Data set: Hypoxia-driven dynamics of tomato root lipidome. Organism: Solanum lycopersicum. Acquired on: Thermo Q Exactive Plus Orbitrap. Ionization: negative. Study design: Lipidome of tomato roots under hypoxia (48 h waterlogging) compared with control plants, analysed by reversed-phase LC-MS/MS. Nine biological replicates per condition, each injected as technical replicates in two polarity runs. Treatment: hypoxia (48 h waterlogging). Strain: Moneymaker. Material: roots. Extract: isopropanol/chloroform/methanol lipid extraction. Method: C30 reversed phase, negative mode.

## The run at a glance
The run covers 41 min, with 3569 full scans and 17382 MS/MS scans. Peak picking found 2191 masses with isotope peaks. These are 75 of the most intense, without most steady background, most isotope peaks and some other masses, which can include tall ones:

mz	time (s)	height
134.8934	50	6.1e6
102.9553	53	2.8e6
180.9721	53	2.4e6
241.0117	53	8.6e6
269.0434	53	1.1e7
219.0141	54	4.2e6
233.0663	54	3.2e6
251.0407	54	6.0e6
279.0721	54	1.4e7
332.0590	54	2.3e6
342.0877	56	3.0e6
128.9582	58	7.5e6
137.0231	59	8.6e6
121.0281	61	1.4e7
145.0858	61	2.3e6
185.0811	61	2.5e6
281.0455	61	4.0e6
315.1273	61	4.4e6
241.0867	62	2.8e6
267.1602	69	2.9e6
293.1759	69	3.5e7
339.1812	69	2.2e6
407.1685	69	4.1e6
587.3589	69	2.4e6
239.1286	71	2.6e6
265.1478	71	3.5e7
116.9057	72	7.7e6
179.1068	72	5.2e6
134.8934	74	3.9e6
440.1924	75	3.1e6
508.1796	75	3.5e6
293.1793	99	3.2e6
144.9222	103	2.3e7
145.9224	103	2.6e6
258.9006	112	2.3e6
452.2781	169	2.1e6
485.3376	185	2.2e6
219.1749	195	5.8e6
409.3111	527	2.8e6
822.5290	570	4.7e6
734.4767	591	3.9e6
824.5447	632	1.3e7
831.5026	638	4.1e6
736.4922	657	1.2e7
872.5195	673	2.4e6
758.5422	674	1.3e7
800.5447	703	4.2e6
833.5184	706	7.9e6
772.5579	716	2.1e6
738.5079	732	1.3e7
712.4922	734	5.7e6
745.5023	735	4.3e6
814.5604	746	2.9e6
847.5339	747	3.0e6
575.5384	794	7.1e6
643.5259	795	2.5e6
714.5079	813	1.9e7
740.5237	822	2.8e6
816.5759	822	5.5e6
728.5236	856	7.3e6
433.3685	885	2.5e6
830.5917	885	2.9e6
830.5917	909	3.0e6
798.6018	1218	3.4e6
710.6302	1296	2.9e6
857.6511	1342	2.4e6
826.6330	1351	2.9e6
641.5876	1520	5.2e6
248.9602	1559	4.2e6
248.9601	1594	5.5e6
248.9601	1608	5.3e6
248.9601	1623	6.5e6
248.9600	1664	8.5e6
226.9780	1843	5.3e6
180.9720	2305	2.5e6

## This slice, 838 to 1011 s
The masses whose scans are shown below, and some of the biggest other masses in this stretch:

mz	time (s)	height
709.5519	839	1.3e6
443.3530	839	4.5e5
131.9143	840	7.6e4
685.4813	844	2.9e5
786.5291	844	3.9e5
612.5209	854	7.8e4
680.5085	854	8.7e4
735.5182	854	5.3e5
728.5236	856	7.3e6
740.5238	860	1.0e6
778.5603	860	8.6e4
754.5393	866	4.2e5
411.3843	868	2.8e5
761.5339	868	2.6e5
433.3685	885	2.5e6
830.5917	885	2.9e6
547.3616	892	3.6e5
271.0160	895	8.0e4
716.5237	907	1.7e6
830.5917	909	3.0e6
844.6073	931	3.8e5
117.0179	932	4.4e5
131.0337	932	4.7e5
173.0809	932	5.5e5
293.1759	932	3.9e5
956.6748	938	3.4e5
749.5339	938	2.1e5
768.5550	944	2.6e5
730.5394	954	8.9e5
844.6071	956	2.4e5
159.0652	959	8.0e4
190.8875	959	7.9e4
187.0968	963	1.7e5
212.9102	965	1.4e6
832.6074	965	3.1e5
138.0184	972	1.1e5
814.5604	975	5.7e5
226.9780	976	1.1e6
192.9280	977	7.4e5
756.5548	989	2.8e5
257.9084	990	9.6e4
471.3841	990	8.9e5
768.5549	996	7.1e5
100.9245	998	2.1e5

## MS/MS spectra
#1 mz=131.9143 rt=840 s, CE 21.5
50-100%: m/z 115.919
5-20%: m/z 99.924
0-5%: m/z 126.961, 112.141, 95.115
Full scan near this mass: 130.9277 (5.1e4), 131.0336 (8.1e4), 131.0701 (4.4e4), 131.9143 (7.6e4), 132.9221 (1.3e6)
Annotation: Reads as inorganic or metal-containing ion.

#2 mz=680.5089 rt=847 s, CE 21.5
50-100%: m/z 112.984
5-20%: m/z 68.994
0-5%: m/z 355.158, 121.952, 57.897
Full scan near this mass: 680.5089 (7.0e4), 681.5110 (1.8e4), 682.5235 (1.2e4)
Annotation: Reads as inorganic or metal-containing ion.

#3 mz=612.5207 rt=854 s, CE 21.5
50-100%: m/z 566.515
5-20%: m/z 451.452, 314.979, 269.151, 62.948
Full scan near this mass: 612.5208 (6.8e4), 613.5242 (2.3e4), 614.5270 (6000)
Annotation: The ion is C36H70NO6-.
Peak formulas, by exact mass:
m/z 451.452 C30H59O2- (C6H11NO4 lost)
m/z 566.515 C35H68NO4- (CH2O2 lost)

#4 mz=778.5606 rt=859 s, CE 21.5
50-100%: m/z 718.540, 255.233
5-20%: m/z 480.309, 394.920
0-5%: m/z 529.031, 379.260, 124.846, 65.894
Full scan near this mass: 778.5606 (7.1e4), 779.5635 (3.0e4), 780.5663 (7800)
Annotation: Lipid: PC 16:0_16:0 (C40H80NO8P, [M+HCOO]-).
Peak formulas, by exact mass:
m/z 255.233 C16H31O2-
m/z 480.309 C23H47NO7P-
m/z 718.540 C39H77NO8P- (C2H4O2 lost)

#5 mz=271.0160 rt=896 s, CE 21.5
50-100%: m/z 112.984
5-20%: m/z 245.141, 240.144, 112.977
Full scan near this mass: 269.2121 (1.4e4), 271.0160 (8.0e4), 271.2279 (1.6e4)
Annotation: Reads as inorganic or metal-containing ion.

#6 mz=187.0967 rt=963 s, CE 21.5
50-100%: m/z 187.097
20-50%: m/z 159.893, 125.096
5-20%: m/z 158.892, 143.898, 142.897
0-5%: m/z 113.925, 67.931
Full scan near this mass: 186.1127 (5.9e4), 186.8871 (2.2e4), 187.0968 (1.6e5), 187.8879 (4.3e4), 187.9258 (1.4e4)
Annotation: Reads as inorganic or metal-containing ion. A better scan would help confirm this.

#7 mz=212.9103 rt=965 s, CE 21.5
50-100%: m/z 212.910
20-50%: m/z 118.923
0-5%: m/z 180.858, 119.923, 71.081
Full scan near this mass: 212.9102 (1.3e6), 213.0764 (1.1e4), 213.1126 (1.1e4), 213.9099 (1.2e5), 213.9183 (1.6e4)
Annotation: Reads as inorganic or metal-containing ion.

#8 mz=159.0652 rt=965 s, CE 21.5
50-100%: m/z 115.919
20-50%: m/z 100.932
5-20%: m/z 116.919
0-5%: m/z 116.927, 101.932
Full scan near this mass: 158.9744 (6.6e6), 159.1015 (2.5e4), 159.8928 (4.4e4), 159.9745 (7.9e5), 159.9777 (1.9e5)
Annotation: Reads as inorganic or metal-containing ion. The spectrum may be mixed.

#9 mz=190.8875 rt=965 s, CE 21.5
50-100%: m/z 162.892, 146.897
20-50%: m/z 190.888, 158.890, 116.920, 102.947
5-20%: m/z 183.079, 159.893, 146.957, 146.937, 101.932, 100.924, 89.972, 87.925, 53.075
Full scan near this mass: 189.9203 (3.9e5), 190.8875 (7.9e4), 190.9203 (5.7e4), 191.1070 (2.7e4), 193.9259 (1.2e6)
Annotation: Reads as inorganic or metal-containing ion. The spectrum may be mixed.

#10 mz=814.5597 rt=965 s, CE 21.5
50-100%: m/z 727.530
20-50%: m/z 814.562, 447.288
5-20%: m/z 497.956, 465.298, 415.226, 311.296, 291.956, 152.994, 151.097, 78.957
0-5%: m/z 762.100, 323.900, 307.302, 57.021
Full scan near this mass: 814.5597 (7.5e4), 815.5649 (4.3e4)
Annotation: The ion is C44H81NO10P-.

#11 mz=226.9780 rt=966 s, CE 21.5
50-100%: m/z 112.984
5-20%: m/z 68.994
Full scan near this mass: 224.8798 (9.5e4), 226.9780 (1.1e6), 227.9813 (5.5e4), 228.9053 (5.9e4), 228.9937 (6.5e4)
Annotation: Reads as inorganic or metal-containing ion. A better scan would help confirm this.

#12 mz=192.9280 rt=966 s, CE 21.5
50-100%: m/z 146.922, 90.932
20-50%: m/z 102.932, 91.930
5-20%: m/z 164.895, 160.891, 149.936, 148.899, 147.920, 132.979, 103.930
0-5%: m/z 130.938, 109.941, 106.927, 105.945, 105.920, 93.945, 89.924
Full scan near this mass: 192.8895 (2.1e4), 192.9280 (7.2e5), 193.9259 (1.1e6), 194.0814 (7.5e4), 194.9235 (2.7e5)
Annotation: Reads as inorganic or metal-containing ion.

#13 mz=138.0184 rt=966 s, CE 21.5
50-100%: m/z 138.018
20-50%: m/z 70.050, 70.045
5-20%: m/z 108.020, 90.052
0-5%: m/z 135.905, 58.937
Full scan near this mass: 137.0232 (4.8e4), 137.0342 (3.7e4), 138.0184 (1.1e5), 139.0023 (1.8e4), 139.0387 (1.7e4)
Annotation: Reads as inorganic or metal-containing ion. A better scan would help confirm this.

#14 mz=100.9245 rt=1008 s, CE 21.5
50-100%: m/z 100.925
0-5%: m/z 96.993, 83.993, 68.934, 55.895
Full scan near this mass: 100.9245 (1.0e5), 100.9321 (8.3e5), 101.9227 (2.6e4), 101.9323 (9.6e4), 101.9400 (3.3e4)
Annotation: Reads as inorganic or metal-containing ion. A better scan would help confirm this. The spectrum may be mixed.

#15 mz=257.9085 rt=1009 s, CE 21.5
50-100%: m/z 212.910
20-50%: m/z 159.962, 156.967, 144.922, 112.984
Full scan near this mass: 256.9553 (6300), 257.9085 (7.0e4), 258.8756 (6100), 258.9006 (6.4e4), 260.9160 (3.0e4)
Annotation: Reads as inorganic or metal-containing ion.

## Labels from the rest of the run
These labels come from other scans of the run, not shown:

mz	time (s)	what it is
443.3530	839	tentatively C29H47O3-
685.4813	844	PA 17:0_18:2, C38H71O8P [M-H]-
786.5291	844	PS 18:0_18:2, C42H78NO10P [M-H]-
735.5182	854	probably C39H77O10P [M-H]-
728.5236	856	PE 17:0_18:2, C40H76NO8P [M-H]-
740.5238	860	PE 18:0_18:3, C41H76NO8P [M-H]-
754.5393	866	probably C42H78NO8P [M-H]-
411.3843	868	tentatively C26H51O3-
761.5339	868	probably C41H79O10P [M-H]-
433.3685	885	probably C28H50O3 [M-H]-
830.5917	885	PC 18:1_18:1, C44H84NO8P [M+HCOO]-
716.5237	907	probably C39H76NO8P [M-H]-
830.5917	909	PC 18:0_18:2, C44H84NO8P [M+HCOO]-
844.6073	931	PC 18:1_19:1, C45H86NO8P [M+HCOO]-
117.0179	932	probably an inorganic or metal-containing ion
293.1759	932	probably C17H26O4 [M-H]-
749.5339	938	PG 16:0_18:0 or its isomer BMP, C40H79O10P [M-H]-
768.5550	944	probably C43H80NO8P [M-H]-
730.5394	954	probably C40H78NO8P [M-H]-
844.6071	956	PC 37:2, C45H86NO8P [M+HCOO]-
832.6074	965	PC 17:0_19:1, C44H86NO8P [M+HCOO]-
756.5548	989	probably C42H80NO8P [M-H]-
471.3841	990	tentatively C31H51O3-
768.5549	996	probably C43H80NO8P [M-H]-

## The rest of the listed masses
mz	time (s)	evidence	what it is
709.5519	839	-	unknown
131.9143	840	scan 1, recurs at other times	probably an inorganic or metal-containing ion (perhaps background, or a peak's tail)
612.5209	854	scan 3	C36H70NO6-
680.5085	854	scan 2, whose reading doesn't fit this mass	unknown
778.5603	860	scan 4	PC 16:0_16:0, C40H80NO8P [M+HCOO]-
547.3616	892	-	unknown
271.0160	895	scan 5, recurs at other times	probably an inorganic or metal-containing ion (perhaps background, or a peak's tail)
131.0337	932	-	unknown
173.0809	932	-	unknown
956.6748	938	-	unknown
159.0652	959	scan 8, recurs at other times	probably an inorganic or metal-containing ion (perhaps background, or a peak's tail)
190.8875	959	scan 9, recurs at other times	probably an inorganic or metal-containing ion (perhaps background, or a peak's tail)
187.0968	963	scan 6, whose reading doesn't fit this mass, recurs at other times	unknown (perhaps background, or a peak's tail)
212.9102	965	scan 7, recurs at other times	probably an inorganic or metal-containing ion (perhaps background, or a peak's tail)
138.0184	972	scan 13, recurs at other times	probably an inorganic or metal-containing ion (perhaps background, or a peak's tail)
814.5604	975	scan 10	probably C44H81NO10P-
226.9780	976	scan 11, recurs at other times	probably an inorganic or metal-containing ion (perhaps background, or a peak's tail)
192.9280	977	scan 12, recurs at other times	probably an inorganic or metal-containing ion (perhaps background, or a peak's tail)
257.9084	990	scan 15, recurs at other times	probably an inorganic or metal-containing ion (perhaps background, or a peak's tail)
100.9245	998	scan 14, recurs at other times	probably an inorganic or metal-containing ion (perhaps background, or a peak's tail)